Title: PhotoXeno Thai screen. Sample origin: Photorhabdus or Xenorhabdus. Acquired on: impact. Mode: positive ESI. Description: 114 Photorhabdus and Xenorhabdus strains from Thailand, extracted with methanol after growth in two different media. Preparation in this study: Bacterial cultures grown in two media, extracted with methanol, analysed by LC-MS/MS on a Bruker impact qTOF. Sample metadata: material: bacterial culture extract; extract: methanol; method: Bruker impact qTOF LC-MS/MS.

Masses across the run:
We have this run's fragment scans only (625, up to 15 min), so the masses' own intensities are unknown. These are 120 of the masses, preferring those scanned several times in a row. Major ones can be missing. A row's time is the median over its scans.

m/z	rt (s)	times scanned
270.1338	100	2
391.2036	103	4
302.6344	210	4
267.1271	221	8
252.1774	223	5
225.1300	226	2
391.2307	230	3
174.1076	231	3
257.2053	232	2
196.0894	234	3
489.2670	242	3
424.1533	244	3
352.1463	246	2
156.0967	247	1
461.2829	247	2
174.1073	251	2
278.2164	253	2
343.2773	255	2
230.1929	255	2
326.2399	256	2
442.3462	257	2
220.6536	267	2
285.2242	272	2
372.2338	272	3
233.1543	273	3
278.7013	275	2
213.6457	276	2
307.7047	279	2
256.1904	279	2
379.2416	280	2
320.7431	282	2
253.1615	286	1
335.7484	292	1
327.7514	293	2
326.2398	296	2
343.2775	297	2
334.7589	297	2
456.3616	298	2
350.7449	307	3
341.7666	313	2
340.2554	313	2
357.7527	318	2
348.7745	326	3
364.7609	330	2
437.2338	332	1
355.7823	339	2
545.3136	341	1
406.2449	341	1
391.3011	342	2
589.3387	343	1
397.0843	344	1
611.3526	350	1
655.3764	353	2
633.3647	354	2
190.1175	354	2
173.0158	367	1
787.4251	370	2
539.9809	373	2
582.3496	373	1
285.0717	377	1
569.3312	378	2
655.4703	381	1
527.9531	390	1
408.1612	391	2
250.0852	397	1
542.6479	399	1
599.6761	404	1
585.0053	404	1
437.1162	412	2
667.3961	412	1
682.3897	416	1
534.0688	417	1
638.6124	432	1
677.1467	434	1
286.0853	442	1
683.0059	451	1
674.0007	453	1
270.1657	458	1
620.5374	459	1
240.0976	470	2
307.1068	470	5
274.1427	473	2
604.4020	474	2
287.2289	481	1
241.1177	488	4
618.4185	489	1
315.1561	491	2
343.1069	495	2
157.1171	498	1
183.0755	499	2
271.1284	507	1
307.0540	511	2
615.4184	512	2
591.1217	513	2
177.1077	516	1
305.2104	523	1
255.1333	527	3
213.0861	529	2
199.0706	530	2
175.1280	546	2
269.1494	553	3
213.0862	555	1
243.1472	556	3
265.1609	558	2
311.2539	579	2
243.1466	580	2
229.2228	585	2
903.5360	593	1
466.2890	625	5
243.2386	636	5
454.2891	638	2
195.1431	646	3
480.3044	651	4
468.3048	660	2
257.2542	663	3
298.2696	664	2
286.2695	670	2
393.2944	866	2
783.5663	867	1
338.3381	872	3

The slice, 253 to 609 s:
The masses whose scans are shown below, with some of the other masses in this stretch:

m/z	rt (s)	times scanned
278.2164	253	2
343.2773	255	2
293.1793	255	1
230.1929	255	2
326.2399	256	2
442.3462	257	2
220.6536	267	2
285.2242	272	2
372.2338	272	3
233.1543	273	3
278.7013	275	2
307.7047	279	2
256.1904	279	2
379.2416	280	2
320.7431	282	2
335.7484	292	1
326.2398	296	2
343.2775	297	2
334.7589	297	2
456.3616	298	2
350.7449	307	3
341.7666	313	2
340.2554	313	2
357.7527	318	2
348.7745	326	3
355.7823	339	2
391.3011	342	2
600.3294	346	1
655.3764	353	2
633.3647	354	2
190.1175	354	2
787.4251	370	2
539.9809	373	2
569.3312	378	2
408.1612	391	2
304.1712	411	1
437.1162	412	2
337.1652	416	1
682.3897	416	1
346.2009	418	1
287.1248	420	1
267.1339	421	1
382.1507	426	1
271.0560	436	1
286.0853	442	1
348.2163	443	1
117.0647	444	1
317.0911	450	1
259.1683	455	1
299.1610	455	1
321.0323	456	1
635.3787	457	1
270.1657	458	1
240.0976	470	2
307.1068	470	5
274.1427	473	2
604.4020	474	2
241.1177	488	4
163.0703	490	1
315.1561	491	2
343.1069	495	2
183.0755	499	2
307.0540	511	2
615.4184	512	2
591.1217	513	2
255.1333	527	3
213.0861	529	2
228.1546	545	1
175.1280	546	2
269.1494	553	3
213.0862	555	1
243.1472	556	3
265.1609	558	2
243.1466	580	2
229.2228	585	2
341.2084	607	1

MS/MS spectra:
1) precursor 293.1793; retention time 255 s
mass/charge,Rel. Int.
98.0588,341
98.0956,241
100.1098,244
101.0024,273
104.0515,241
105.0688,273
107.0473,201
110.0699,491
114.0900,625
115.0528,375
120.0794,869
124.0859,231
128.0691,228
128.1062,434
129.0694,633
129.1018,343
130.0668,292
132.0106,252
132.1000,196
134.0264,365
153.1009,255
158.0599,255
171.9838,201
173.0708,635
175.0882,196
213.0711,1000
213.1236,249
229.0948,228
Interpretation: By mass alone: 100.1098 C6H14N+, 98.0956 C6H12N+.

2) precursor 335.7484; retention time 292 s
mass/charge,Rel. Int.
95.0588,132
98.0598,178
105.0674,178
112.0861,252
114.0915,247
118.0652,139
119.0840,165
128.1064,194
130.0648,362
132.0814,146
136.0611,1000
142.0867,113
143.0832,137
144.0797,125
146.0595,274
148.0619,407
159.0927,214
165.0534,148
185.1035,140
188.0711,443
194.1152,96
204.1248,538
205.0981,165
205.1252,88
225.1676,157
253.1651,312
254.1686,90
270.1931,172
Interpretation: Not annotated.

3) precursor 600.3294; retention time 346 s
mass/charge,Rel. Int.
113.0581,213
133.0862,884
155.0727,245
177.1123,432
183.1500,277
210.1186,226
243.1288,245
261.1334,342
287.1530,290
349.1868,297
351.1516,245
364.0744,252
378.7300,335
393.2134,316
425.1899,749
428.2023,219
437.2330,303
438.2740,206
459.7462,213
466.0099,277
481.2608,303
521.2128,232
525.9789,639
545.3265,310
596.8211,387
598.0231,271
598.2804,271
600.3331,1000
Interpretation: Precursor loses C6H10O5 to 438.2740.

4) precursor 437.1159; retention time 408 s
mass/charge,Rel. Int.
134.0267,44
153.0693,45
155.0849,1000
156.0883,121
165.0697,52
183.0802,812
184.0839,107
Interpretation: Tentative formulas, best first: C19H21N2O10+ 0.34.

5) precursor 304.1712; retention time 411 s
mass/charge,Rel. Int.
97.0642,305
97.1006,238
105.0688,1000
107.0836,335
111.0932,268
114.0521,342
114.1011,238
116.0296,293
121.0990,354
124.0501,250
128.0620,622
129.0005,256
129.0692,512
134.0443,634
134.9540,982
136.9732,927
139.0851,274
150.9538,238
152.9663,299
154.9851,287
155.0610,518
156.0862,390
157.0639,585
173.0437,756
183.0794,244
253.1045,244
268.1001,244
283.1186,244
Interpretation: Ion formula probably C14H26NO6+. This scan alone may not settle the call.

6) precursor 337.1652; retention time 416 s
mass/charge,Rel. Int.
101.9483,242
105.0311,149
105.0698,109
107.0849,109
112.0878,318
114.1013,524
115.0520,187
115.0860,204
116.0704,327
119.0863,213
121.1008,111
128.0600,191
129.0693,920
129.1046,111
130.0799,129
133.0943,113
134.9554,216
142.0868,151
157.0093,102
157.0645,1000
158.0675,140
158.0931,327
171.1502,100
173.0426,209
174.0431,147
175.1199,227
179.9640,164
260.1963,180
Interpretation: By mass alone: 171.1502 C9H19N2O+, 116.0704 C5H10NO2+, 115.0860 C5H11N2O+.

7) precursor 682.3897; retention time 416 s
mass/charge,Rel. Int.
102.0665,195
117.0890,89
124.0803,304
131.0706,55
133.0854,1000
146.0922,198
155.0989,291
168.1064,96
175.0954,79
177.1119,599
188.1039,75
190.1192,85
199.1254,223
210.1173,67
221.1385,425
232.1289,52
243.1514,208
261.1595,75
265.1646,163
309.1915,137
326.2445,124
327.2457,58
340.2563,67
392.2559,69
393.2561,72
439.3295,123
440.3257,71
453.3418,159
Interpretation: Not annotated.

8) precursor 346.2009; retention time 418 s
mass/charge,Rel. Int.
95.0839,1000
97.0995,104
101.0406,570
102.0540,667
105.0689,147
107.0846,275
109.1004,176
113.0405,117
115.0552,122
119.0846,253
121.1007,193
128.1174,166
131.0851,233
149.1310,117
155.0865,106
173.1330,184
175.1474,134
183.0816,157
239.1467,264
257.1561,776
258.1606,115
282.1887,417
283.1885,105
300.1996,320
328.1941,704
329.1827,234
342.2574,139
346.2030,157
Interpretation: Tentative formulas, best first: C17H32NO4S+ 0.70. Top candidate: [M+H]+ of C17H31NO4S. Under C17H32NO4S+: assigned product ions: 328.1941 C17H30NO3S+, 300.1996 C16H30NO2S+, 283.1885 C16H27O4+, 282.1887 C16H28NOS+, 257.1561 C14H25O2S+, 239.1467 C14H23OS+, 183.0816 C10H15OS+, 175.1474 C13H19+, 149.1310 C11H17+, 131.0851 C10H11+, 121.1007 C9H13+, 119.0846 C9H11+, 113.0405 C6H9S+, 109.1004 C8H13+, 107.0846 C8H11+, 105.0689 C8H9+, 102.0540 C4H8NO2+, 101.0406 C5H9S+, 97.0995 C7H13+, 95.0839 C7H11+.

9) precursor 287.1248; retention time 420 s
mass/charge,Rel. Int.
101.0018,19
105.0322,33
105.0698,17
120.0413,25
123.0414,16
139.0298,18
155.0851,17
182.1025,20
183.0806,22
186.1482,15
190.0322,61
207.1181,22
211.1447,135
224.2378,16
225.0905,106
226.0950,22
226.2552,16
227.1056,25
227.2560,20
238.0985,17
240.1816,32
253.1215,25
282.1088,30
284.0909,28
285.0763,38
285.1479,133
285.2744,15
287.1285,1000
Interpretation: Ion formula probably C17H19O4+. This scan alone may not settle the call.

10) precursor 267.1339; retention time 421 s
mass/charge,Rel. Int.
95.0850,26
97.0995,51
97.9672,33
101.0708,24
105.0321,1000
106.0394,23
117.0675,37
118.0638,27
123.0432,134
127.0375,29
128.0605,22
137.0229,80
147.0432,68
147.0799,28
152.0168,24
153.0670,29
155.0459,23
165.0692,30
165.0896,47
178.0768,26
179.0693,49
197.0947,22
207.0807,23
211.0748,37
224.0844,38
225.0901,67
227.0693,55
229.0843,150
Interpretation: Ion formula probably C16H20NaO2+. This ion alone may not settle the call. Estimated probability 0.74.
Assigned peaks:
  97.0995 = C7H13+
  123.0432 = C7H7O2+
  147.0432 = C9H7O2+

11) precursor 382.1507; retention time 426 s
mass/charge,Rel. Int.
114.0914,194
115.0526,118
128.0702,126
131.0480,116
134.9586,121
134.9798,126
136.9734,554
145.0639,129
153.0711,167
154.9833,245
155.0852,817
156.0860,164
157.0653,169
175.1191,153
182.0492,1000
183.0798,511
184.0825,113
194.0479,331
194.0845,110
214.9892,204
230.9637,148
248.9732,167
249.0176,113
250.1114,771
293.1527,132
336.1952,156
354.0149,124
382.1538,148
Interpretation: [M+H]+ of C16H23N5O4S; best candidate, uncertain: CSc1nc(NCC=C(C)C)c2ncn(C3OC(CO)C(O)C3O)c2n1. Estimated probability 0.68.
Assigned peaks:
  114.0914 = C6H12NO+
  115.0526 = C9H7+
  128.0702 = C6H10NO2+
  131.0480 = C9H7O+
  145.0639 = C10H9O+
  153.0711 = C9H13S+
  155.0852 = C12H11+
  157.0653 = C11H9O+
  175.1191 = C6H15N4O2+
  194.0845 = C7H16NO3S+
  249.0176 = C12H9O4S+
  250.1114 = C11H16N5S+
  382.1538 = C16H24N5O4S+ (precursor)
Candidates for C16H23N5O4S [M+H]+, with the chance of each:
  CSc1nc(NCC=C(C)C)c2ncn(C3OC(CO)C(O)C3O)c2n1 (68%)
  not listed (32%)

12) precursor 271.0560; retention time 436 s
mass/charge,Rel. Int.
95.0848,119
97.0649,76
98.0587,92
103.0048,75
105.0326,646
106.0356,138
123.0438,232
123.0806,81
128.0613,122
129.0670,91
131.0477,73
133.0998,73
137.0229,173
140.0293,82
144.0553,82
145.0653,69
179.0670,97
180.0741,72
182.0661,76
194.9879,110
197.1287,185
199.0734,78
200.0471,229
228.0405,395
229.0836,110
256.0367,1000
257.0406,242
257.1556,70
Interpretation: Ion formula probably C15H11O5+. This scan alone may not settle the call. Estimated probability 0.76.
Assigned peaks:
  105.0326 = C7H5O+
  123.0438 = C7H7O2+
  131.0477 = C9H7O+
  137.0229 = C7H5O3+
  199.0734 = C13H11O2+ (loss of C2O3)

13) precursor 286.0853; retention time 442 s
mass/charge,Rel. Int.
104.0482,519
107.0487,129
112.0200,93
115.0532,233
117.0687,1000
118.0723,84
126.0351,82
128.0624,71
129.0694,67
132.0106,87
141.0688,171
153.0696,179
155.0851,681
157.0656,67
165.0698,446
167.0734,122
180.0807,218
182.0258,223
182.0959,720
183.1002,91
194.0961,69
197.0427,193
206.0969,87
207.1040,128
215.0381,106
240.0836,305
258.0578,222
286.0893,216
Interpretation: Tentative formulas, best first: C16H16NO2S+ 0.37.

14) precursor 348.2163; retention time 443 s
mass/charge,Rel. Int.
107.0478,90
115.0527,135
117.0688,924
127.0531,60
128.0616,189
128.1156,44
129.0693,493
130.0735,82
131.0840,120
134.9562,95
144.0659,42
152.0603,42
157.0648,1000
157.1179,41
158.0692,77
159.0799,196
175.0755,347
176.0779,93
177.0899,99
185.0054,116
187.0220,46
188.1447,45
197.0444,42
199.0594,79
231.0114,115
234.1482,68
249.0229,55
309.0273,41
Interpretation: Ion formula probably C20H30NO4+. This scan alone may not settle the call. Estimated probability 0.76.
Assigned peaks:
  107.0478 = C7H7O+
  115.0527 = C9H7+
  117.0688 = C9H9+
  127.0531 = C10H7+
  129.0693 = C10H9+
  131.0840 = C10H11+
  144.0659 = C6H10NO3+
  157.0648 = C11H9O+
  159.0799 = C11H11O+
  175.0755 = C11H11O2+
  177.0899 = C11H13O2+
  234.1482 = C14H20NO2+

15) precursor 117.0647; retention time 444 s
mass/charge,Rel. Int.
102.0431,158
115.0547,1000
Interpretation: Ion formula probably C4H9N2O2+. Some main peaks are unassigned, so the spectrum may be mixed.

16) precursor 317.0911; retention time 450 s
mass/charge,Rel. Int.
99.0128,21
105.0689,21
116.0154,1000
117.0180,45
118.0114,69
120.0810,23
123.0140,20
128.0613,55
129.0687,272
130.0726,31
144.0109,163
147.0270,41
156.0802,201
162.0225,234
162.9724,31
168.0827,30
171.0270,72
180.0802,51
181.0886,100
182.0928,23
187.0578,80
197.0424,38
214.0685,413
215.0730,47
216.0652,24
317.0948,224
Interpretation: Tentative formulas, best first: C11H22KN2O4S+ 0.39; C9H22N2O6PS+ 0.39.

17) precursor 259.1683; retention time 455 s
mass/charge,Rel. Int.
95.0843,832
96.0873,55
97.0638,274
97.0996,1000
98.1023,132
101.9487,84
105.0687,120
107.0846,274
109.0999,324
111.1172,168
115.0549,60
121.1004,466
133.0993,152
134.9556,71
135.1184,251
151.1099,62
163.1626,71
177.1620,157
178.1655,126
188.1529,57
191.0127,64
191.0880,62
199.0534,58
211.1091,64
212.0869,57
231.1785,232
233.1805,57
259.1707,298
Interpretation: Ion formula probably C17H23O2+. This scan alone may not settle the call. Estimated probability 0.72.
Assigned peaks:
  95.0843 = C7H11+
  97.0638 = C6H9O+
  97.0996 = C7H13+
  105.0687 = C8H9+
  107.0846 = C8H11+
  109.0999 = C8H13+
  111.1172 = C8H15+
  115.0549 = C9H7+
  121.1004 = C9H13+
  151.1099 = C10H15O+
  177.1620 = C13H21+ (loss of C4H2O2)
  211.1091 = C15H15O+
  259.1707 = C17H23O2+ (precursor)
Candidates for C17H22O2 [M+H]+, with the chance of each:
  3,7-dimethylocta-1,6-dien-3-yl benzoate, C=CC(C)(CCC=C(C)C)OC(=O)c1ccccc1 (21%)
  not listed (79%)

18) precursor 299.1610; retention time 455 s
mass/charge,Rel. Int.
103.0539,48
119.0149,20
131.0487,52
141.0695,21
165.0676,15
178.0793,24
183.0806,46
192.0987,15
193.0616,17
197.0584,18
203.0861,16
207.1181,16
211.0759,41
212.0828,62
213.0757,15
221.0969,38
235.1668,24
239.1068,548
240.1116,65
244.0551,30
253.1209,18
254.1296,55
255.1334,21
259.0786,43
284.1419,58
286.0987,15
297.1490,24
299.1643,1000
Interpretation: Likely formula C14H28O3S ([M+Na]+, ion C14H28NaO3S+). This ion alone may not settle the call. Estimated probability 0.88.
Assigned peaks:
  103.0539 = C8H7+
  183.0806 = C8H16NaOS+
  211.0759 = C9H16NaO2S+ (loss of C5H12O)
  235.1668 = C13H24NaO2+ (loss of CH4OS)
  239.1068 = C11H20NaO2S+ (loss of C3H8O)
  299.1643 = C14H28NaO3S+ (precursor)

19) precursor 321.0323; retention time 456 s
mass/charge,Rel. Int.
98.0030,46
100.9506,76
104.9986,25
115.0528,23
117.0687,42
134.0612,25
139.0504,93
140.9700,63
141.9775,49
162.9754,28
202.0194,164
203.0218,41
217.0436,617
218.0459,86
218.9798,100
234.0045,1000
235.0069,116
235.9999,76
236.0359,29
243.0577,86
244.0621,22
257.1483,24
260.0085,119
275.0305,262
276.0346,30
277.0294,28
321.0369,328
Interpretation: Likely formula C14H12N2O3S2 ([M+H]+, ion C14H13N2O3S2+). Estimated probability 0.79.
Assigned peaks:
  100.9506 = C3HS2+
  117.0687 = C9H9+
  139.0504 = C6H7N2O2+
  141.9775 = C5H4NS2+
  234.0045 = C11H8NOS2+ (loss of C3H5NO2)
  243.0577 = C13H11N2OS+ (loss of CH2O2S)
  275.0305 = C13H11N2OS2+ (loss of CH2O2)
  321.0369 = C14H13N2O3S2+ (precursor)
Candidates for C14H12N2O3S2 [M+H]+, with the chance of each:
  COc1ccccc1-c1nc(C2=NC(C(=O)O)CS2)cs1 (in silico) (13%)
  not listed (87%)

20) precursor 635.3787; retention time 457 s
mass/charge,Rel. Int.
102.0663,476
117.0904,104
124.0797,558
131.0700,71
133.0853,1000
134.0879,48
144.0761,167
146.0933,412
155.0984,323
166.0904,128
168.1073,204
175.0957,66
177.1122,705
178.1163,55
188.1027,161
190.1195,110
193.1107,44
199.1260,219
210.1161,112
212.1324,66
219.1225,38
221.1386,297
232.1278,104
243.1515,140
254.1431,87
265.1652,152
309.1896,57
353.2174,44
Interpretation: Likely HO-PEG14-OH, OCCOCCOCCOCCOCCOCCOCCOCCOCCOCCOCCOCCOCCOCCO or a close isomer (C28H58O15, [M+H]+). Estimated probability 0.88.
Assigned peaks:
  117.0904 = C6H13O2+
  131.0700 = C6H11O3+
  175.0957 = C8H15O4+
  221.1386 = C10H21O5+
  265.1652 = C12H25O6+
  309.1896 = C14H29O7+
  353.2174 = C16H33O8+
Candidates for C28H58O15 [M+H]+, with the chance of each:
  HO-PEG14-OH, OCCOCCOCCOCCOCCOCCOCCOCCOCCOCCOCCOCCOCCOCCO (43%)
  not listed (57%)

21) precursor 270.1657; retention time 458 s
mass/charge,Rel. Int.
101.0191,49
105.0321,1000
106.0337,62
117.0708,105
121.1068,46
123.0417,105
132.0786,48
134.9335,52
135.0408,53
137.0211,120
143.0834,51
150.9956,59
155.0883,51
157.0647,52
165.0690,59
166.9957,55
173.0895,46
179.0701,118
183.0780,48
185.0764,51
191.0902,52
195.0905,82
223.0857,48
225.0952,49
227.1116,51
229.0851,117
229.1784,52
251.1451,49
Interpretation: Tentative formulas, best first: C14H24NO4+ 0.11.

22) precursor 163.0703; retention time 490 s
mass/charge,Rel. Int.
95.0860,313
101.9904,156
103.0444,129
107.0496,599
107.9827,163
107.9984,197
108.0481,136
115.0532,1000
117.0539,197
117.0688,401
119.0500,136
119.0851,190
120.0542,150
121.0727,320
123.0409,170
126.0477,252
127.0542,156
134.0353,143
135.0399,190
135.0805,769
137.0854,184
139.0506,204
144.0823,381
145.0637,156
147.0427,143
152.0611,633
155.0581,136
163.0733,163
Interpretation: Precursor loses C2H4 to 135.0399.

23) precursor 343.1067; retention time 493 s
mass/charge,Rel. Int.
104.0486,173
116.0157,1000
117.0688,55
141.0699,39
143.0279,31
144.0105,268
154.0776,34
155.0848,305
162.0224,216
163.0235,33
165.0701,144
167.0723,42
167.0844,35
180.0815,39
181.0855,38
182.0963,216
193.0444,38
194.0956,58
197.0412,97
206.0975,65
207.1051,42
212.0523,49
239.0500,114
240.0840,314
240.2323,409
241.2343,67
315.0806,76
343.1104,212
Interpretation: Ion formula probably C18H19N2O3S+. Estimated probability 0.57.
Assigned peaks:
  104.0486 = C7H6N+
  116.0157 = C4H6NOS+
  117.0688 = C9H9+
  144.0105 = C5H6NO2S+
  155.0848 = C12H11+
  162.0224 = C5H8NO3S+
  182.0963 = C13H12N+
  194.0956 = C14H12N+
  197.0412 = C13H9S+
  212.0523 = C13H10NS+
  239.0500 = C15H11OS+
  240.0840 = C15H14NS+
  315.0806 = C16H15N2O3S+ (loss of C2H4)
  343.1104 = C18H19N2O3S+ (precursor)

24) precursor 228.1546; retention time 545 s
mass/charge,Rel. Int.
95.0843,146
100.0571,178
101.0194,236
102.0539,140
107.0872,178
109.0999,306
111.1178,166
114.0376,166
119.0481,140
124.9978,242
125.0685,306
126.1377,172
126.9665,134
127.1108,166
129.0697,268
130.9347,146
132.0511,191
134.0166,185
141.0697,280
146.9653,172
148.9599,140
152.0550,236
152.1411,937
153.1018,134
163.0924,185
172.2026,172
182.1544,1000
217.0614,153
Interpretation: By mass alone: 111.1178 C8H15+.

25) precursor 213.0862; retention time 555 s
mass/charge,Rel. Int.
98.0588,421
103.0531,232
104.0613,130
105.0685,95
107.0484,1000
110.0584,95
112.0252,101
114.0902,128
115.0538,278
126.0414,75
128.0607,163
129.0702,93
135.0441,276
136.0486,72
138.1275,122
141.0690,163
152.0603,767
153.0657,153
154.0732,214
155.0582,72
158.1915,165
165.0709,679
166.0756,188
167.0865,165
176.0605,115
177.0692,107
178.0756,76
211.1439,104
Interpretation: The ion at 107.0484 would be the monomer if this is a proton-bound dimer.

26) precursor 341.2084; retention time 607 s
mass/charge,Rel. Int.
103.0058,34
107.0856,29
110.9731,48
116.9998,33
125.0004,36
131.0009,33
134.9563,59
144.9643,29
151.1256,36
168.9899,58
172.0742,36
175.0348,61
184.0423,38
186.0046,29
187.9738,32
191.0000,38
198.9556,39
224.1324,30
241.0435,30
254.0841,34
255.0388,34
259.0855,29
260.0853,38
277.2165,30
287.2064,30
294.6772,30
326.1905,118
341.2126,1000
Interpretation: By mass alone: 107.0856 C8H11+.

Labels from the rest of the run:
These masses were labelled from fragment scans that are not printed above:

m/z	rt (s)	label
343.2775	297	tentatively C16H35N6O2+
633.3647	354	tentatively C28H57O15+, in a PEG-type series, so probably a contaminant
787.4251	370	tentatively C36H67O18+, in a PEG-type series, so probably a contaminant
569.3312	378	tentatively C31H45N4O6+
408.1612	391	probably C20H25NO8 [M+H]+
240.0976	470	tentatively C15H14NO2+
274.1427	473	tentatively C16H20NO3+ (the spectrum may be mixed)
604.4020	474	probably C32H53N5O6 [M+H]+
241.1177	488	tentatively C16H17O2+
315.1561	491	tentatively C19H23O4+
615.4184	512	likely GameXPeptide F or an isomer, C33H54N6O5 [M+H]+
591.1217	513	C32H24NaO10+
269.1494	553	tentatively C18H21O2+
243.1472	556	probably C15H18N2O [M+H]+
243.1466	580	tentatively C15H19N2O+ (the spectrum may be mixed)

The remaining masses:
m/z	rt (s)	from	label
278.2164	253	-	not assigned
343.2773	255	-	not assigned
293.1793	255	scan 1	not assigned
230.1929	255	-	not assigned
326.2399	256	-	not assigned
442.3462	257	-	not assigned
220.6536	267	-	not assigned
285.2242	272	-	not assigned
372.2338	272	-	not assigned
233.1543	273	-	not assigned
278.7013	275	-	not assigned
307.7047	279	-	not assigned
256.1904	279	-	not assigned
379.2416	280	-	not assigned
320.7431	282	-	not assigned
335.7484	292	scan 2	not assigned
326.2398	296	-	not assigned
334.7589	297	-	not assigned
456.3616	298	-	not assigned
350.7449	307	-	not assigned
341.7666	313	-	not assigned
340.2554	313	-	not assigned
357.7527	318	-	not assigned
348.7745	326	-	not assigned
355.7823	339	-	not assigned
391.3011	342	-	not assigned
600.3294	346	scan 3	not assigned
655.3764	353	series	likely an ethoxylated polymer, one of a series with steps of C2H4O
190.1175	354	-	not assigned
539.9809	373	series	likely an ethoxylated polymer, one of a series with steps of C2H4O
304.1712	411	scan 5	tentatively C14H26NO6+
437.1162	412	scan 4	not assigned
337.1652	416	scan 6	not assigned
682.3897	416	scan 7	not assigned
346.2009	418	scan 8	not assigned
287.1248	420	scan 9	tentatively C17H19O4+
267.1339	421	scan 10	tentatively C16H20NaO2+
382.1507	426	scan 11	tentatively CSc1nc(NCC=C(C)C)c2ncn(C3OC(CO)C(O)C3O)c2n1, C16H23N5O4S [M+H]+
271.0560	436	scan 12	tentatively C15H11O5+
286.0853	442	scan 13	not assigned
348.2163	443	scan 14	tentatively C20H30NO4+
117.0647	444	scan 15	tentatively C4H9N2O2+ (the spectrum may be mixed)
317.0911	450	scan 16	not assigned
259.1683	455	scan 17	tentatively C17H23O2+
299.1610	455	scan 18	probably C14H28O3S [M+Na]+
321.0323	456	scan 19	probably C14H12N2O3S2 [M+H]+
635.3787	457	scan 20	likely HO-PEG14-OH or an isomer, C28H58O15 [M+H]+, usually a lab contaminant
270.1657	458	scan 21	not assigned
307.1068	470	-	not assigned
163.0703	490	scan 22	not assigned
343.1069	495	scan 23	tentatively C18H19N2O3S+
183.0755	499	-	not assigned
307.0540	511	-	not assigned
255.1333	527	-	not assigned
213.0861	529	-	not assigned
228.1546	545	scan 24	not assigned
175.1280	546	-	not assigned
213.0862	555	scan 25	not assigned
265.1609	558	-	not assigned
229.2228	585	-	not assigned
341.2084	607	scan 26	not assigned